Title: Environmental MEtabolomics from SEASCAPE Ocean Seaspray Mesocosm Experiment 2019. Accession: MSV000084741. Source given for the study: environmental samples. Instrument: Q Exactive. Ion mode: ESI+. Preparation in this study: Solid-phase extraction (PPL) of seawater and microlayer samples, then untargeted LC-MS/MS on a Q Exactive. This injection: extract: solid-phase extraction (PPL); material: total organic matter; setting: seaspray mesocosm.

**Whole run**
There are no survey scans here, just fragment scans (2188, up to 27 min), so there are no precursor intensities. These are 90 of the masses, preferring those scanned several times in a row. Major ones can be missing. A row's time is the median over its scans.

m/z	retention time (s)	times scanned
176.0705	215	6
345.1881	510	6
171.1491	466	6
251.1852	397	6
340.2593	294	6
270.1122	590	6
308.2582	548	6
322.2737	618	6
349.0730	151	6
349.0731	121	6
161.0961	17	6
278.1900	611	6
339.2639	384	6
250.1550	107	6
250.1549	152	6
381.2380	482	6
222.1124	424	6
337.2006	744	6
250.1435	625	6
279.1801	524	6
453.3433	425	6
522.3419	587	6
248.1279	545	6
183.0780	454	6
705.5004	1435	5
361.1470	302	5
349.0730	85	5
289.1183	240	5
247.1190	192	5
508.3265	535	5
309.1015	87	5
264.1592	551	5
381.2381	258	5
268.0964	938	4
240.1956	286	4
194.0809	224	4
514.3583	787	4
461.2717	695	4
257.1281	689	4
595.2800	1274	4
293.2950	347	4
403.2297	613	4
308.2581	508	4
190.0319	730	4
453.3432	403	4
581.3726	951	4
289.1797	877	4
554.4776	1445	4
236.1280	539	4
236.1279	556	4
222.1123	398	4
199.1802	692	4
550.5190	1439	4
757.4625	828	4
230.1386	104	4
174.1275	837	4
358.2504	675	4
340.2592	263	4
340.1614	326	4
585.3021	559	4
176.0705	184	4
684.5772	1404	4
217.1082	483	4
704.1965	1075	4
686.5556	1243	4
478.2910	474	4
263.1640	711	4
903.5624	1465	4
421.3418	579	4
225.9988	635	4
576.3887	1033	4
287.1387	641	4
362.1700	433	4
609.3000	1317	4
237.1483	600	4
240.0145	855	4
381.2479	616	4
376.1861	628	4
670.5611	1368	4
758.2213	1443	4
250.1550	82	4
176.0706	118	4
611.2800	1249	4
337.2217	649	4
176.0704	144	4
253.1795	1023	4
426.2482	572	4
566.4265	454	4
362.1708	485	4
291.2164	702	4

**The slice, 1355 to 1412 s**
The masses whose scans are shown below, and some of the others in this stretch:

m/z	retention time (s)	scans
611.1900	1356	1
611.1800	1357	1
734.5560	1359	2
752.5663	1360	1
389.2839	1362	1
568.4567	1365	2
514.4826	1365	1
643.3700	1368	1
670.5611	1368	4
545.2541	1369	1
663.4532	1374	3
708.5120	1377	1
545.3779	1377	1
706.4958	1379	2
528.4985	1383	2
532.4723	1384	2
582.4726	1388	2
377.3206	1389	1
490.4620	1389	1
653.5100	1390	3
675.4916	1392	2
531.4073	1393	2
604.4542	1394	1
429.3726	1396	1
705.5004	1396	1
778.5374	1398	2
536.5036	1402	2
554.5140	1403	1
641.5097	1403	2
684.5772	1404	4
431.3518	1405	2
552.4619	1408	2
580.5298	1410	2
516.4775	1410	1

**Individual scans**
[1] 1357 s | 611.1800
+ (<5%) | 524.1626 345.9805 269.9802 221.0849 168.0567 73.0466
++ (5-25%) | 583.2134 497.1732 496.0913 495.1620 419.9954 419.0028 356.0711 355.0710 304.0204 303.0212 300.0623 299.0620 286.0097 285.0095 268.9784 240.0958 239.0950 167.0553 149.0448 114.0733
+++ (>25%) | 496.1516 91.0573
Low-mass fragments fit 149.0448 C5H9O5+. Formula candidates: C29H31N4O9S+, score 0.10.

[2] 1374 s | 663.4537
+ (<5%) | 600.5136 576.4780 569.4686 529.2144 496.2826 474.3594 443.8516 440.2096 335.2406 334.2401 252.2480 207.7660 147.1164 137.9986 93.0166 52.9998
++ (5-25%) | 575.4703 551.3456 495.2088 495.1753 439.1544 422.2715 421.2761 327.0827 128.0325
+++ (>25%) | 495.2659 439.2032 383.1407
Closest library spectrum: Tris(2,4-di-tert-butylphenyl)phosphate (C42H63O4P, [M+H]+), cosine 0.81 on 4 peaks; too weak to name it.

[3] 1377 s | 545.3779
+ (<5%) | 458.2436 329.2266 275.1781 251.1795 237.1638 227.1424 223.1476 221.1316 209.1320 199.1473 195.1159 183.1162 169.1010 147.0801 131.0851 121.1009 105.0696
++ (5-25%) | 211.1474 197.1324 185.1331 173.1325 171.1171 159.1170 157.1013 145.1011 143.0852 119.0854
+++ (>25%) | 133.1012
Ion C40H49O+, likely [M+H]+ of C40H48O; structure open. Confidence 0.75. Likely class: Prenol lipids.
Assigned peaks:
211.1474: C16H19+
197.1324: C15H17+
185.1331: C14H17+
173.1325: C13H17+
171.1171: C13H15+
169.1010: C13H13+
159.1170: C12H15+
157.1013: C12H13+
145.1011: C11H13+
143.0852: C11H11+
133.1012: C10H13+
119.0854: C9H11+

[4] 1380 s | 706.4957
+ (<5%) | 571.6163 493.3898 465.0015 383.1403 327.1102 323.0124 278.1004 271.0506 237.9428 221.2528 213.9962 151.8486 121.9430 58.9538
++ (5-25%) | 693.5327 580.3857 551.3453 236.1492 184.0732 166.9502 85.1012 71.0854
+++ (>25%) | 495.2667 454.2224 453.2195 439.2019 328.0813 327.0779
Low-mass fragments fit 85.1012 C6H13+, 71.0854 C5H11+.

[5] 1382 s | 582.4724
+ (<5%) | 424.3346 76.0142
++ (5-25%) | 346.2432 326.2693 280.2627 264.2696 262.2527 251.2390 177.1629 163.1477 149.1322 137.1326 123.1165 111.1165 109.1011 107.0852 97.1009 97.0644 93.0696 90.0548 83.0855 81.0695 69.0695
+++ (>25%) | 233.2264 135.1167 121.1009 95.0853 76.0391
Ion C34H64NO6+, likely [M+H]+ of C34H63NO6; structure open. Confidence 0.89.
Assigned peaks:
326.2693: C19H36NO3+
280.2627: C18H34NO+
262.2527: C18H32N+
233.2264: C17H29+
177.1629: C13H21+
163.1477: C12H19+
149.1322: C11H17+
137.1326: C10H17+
135.1167: C10H15+
123.1165: C9H15+
121.1009: C9H13+
111.1165: C8H15+
109.1011: C8H13+
107.0852: C8H11+
97.1009: C7H13+
97.0644: C6H9O+
95.0853: C7H11+
93.0696: C7H9+
90.0548: C3H8NO2+
83.0855: C6H11+
81.0695: C6H9+
76.0391: C2H6NO2+
69.0695: C5H9+

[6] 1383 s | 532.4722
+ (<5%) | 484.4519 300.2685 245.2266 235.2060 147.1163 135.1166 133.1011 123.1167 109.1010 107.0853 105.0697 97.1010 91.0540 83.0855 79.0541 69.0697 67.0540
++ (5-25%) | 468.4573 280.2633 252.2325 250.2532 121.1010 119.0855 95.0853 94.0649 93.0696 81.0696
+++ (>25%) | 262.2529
A weak lead: Cer 34:4;O2, C34H61NO3, [M+H]+. Confidence 0.57.
Assigned peaks:
484.4519: C33H58NO+ (loss of CH4O2)
468.4573: C33H58N+ (loss of CH2O2 + H2O)
280.2633: C18H34NO+
262.2529: C18H32N+
252.2325: C16H30NO+
250.2532: C17H32N+
133.1011: C10H13+
121.1010: C9H13+
119.0855: C9H11+
109.1010: C8H13+
95.0853: C7H11+
94.0649: C6H8N+
93.0696: C7H9+
91.0540: C7H7+
81.0696: C6H9+

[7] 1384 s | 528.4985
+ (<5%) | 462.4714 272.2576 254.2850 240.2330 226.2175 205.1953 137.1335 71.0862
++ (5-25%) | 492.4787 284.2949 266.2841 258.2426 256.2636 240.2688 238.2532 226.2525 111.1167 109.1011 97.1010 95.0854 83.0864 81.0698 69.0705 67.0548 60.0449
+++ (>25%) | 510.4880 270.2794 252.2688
Ion C32H66NO4+, likely [M+H]+ of C32H65NO4; structure open. Confidence 0.99. Likely class: Sphingolipids.
Assigned peaks:
510.4880: C32H64NO3+ (loss of H2O)
492.4787: C32H62NO2+ (loss of 2 H2O)
284.2949: C18H38NO+
270.2794: C17H36NO+
266.2841: C18H36N+
258.2426: C15H32NO2+
256.2636: C16H34NO+
252.2688: C17H34N+
240.2688: C16H34N+
238.2532: C16H32N+
226.2525: C15H32N+
111.1167: C8H15+
109.1011: C8H13+
97.1010: C7H13+
95.0854: C7H11+
83.0864: C6H11+
81.0698: C6H9+
69.0705: C5H9+
67.0548: C5H7+
60.0449: C2H6NO+

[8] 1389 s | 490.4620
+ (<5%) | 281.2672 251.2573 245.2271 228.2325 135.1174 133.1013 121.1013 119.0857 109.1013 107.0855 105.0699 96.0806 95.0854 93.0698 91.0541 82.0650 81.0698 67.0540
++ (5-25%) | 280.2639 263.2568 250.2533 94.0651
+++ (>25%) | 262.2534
Ion C32H60NO2+, likely [M+H-H2O]+ of C32H61NO3; structure open. Confidence 0.85.
Assigned peaks:
280.2639: C18H34NO+
262.2534: C18H32N+
250.2533: C17H32N+
94.0651: C6H8N+

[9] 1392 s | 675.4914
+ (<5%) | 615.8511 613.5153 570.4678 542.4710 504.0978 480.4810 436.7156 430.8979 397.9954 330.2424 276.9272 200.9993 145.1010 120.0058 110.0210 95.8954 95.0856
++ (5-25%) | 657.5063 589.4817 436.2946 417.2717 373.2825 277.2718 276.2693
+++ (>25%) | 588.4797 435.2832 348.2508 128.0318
Ion C37H68N2NaO7+, likely [M+Na]+ of C37H68N2O7; structure open. Confidence 0.88.
Assigned peaks:
435.2832: C22H40N2NaO5+
417.2717: C22H38N2NaO4+
373.2825: C21H38N2NaO2+
348.2508: C19H35NNaO3+
276.2693: C19H34N+
128.0318: C3H7NNaO3+
Chance of each structure for C37H68N2O7 [M+Na]+:
CC(C)CCCCCCCC=CCCC(=O)OC(CCCCCCCCCCCC(C)C)CC(=O)NCC(=O)NC(CO)C(=O)O, p=0.45
CCCCCC=CCCCCCCCC(=O)OC(CCCCCCCC)CCCCCCCC(=O)NCC(=O)NC(CO)C(=O)O, p=0.10
CCCCCC=CCCCCCCCC(=O)OC(CCCCCCC)CCCCCCCCC(=O)NCC(=O)NC(CO)C(=O)O (in silico), p=0.03
something else, p=0.42

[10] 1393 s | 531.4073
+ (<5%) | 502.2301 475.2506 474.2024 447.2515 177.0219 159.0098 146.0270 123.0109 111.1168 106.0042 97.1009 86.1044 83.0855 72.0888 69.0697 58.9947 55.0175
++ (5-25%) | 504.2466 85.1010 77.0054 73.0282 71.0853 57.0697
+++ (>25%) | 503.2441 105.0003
[M+H]+ of C30H58O5S; probably CCCCCCCCCCCCOC(=O)CCSCCC(=O)OCCCCCCC(O)CCCCC or a near isomer. Confidence 0.84. Likely class: Carboxylic acids and derivatives.
Assigned peaks:
123.0109: C3H7O3S+
105.0003: C3H5O2S+
85.1010: C6H13+
77.0054: C2H5OS+
73.0282: C3H5O2+
71.0853: C5H11+
57.0697: C4H9+

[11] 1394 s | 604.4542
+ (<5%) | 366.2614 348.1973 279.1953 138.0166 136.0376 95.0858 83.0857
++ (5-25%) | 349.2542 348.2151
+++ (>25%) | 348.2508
Ion C34H63NNaO6+, likely [M+Na]+ of C34H63NO6; structure open. Confidence 0.83.
Assigned peaks:
366.2614: C19H37NNaO4+
348.2508: C19H35NNaO3+
348.2151: C18H31NNaO4+

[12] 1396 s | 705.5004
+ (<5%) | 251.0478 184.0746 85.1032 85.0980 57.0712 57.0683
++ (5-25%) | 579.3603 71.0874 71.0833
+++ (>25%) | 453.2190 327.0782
Best ion formula, uncertain: C45H70O4P+. Confidence 0.67. Likely class: Organic phosphoric acids and derivatives.
Assigned peaks:
579.3603: C36H52O4P+ (loss of C9H18)
453.2190: C27H34O4P+
327.0782: C18H16O4P+
Chance of each structure for C45H69O4P [M+H]+:
tris(2-nonylphenyl) phosphate, CCCCCCCCCc1ccccc1OP(=O)(Oc1ccccc1CCCCCCCCC)Oc1ccccc1CCCCCCCCC, p=0.09
tris[2-(7-methyloctyl)phenyl] phosphate, CC(C)CCCCCCc1ccccc1OP(=O)(Oc1ccccc1CCCCCCC(C)C)Oc1ccccc1CCCCCCC(C)C, p=0.07
tris(4-nonylphenyl) phosphate, CCCCCCCCCc1ccc(OP(=O)(Oc2ccc(CCCCCCCCC)cc2)Oc2ccc(CCCCCCCCC)cc2)cc1, p=0.07
CCCCCCC(C)(C)c1ccc(OP(=O)(Oc2ccc(C(C)(C)CCCCCC)cc2)Oc2ccc(C(C)(C)CCCCCC)cc2)cc1 (in silico), p=0.04
something else, p=0.73

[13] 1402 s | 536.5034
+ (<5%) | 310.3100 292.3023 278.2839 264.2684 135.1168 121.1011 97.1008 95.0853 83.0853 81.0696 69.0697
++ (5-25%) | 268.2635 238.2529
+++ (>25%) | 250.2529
Composition C34H66NO3+; not identified further. Confidence 1.00.
Assigned peaks:
268.2635: C17H34NO+
250.2529: C17H32N+
238.2529: C16H32N+

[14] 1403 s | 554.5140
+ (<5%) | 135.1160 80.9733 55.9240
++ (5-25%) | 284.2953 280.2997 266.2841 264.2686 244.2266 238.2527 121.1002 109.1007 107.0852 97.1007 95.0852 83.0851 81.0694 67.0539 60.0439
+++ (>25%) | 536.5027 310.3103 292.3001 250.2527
[M+H]+ of Cer 34:1;O3, C34H67NO4. Confidence 0.92.
Assigned peaks:
536.5027: C34H66NO3+ (loss of H2O)
310.3103: C20H40NO+
292.3001: C20H38N+
284.2953: C18H38NO+
280.2997: C19H38N+
266.2841: C18H36N+
264.2686: C18H34N+
250.2527: C17H32N+
244.2266: C14H30NO2+
238.2527: C16H32N+
135.1160: C10H15+
121.1002: C9H13+
109.1007: C8H13+
107.0852: C8H11+
97.1007: C7H13+
95.0852: C7H11+
83.0851: C6H11+
81.0694: C6H9+
67.0539: C5H7+
60.0439: C2H6NO+

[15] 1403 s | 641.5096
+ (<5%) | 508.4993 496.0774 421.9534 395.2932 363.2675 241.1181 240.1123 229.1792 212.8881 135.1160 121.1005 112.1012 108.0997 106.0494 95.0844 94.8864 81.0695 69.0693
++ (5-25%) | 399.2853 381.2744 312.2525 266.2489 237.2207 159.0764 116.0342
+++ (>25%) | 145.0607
Ion C36H69N2O7+, likely [M+H]+ of C36H68N2O7; structure open. Confidence 0.98. Likely class: Carboxylic acids and derivatives.
Assigned peaks:
399.2853: C21H39N2O5+
381.2744: C21H37N2O4+
312.2525: C18H34NO3+
241.1181: C11H17N2O4+
237.2207: C16H29O+
159.0764: C6H11N2O3+
145.0607: C5H9N2O3+
116.0342: C4H6NO3+
Chance of each structure for C36H68N2O7 [M+H]+:
NAGlySer 15:0/16:0, CCCCCCCCCCCCCCC(=O)OC(CCCCCCCC)CCCCCCC(=O)NCC(=O)NC(CO)C(=O)O, p=0.16
CC(C)CCCCCCCCCCCC(=O)OC(CCCCCCCCCCC(C)C)CC(=O)NCC(=O)NC(CO)C(=O)O, p=0.15
Topostin D (D640), CCCCCCCCCCCCCC(CC(=O)NCC(=O)NC(CO)C(=O)O)OC(=O)CCCCCCCCCCCC(C)C, p=0.09
something else, p=0.60

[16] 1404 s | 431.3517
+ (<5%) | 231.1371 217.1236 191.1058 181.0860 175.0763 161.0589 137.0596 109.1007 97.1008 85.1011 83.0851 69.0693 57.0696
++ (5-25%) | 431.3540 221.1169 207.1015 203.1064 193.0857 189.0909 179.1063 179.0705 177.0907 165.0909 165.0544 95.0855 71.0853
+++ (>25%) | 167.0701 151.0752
Composition C28H47O3+; not identified further. Confidence 0.99. Likely class: Prenol lipids.
Assigned peaks:
431.3540: C28H47O3+ precursor
221.1169: C13H17O3+
207.1015: C12H15O3+
203.1064: C13H15O2+
193.0857: C11H13O3+
189.0909: C12H13O2+
181.0860: C10H13O3+
179.1063: C11H15O2+
179.0705: C10H11O3+
177.0907: C11H13O2+
167.0701: C9H11O3+
165.0909: C10H13O2+
165.0544: C9H9O3+
151.0752: C9H11O2+
137.0596: C8H9O2+
95.0855: C7H11+
85.1011: C6H13+
71.0853: C5H11+
57.0696: C4H9+

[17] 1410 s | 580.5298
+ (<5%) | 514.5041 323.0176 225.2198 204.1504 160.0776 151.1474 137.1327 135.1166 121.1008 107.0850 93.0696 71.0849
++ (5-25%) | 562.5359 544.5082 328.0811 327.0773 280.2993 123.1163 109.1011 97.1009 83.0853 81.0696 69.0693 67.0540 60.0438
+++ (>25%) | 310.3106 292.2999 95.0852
Likely the lipid Cer 36:2;O3 (C36H69NO4, [M+H]+). Confidence 0.76.
Assigned peaks:
544.5082: C36H66NO2+ (loss of 2 H2O)
310.3106: C20H40NO+
292.2999: C20H38N+
280.2993: C19H38N+
135.1166: C10H15+
123.1163: C9H15+
121.1008: C9H13+
109.1011: C8H13+
107.0850: C8H11+
97.1009: C7H13+
95.0852: C7H11+
83.0853: C6H11+
81.0696: C6H9+
69.0693: C5H9+
67.0540: C5H7+
60.0438: C2H6NO+

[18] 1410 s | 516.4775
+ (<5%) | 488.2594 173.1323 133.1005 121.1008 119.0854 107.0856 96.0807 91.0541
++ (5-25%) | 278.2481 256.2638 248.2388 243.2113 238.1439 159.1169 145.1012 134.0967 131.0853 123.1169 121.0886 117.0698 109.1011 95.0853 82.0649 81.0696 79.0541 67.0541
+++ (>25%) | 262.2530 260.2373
Likely the lipid Cer 34:3;O2 (C34H63NO3, [M+H-H2O]+). Confidence 0.73.
Assigned peaks:
278.2481: C18H32NO+
262.2530: C18H32N+
260.2373: C18H30N+
256.2638: C16H34NO+
243.2113: C18H27+
173.1323: C13H17+
159.1169: C12H15+
145.1012: C11H13+
134.0967: C9H12N+
133.1005: C10H13+
131.0853: C10H11+
123.1169: C9H15+
121.1008: C9H13+
119.0854: C9H11+
117.0698: C9H9+
109.1011: C8H13+
107.0856: C8H11+
96.0807: C6H10N+
95.0853: C7H11+
91.0541: C7H7+
82.0649: C5H8N+
81.0696: C6H9+
79.0541: C6H7+
67.0541: C5H7+

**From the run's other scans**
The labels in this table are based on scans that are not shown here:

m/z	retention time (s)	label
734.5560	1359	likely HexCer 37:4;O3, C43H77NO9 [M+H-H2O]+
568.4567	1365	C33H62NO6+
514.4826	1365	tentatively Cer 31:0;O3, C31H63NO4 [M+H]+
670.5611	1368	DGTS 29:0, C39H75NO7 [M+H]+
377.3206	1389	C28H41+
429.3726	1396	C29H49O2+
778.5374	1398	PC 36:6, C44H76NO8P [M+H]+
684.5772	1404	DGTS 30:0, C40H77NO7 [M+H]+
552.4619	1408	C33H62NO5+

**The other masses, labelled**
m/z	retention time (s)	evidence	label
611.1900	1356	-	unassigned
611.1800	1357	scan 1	unassigned
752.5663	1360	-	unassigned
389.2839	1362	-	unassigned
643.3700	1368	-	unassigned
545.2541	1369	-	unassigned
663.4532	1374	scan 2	unassigned
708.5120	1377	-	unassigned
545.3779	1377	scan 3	probably C40H48O [M+H]+
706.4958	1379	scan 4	unassigned
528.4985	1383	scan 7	probably C32H65NO4 [M+H]+
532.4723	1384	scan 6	tentatively Cer 34:4;O2, C34H61NO3 [M+H]+
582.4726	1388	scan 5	probably C34H63NO6 [M+H]+
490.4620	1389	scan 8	probably C32H61NO3 [M+H-H2O]+
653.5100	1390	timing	probably [M+H]+ of the molecule that gives 675.4916 (C37H68N2O7)
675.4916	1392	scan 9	probably C37H68N2O7 [M+Na]+
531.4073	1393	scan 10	likely CCCCCCCCCCCCOC(=O)CCSCCC(=O)OCCCCCCC(O)CCCCC or an isomer, C30H58O5S [M+H]+, usually a lab contaminant
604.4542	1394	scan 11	probably C34H63NO6 [M+Na]+
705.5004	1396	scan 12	tentatively C45H70O4P+
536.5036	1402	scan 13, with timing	probably [M+H-H2O]+ of the molecule that gives 554.5140 (Cer 34:1;O3)
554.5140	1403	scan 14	Cer 34:1;O3, C34H67NO4 [M+H]+
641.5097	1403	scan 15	probably C36H68N2O7 [M+H]+
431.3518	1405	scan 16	C28H47O3+
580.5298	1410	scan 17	likely Cer 36:2;O3, C36H69NO4 [M+H]+
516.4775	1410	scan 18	likely Cer 34:3;O2, C34H63NO3 [M+H-H2O]+

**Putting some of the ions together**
- At 1392 s, 2 masses probably come from one molecule, C37H68N2O7: 675.4916 [M+Na]+ and 653.5100 [M+H]+.
- At 1403 s, 2 masses probably come from one molecule, Cer 34:1;O3 (C34H67NO4): 554.5140 [M+H]+ and 536.5036 [M+H-H2O]+.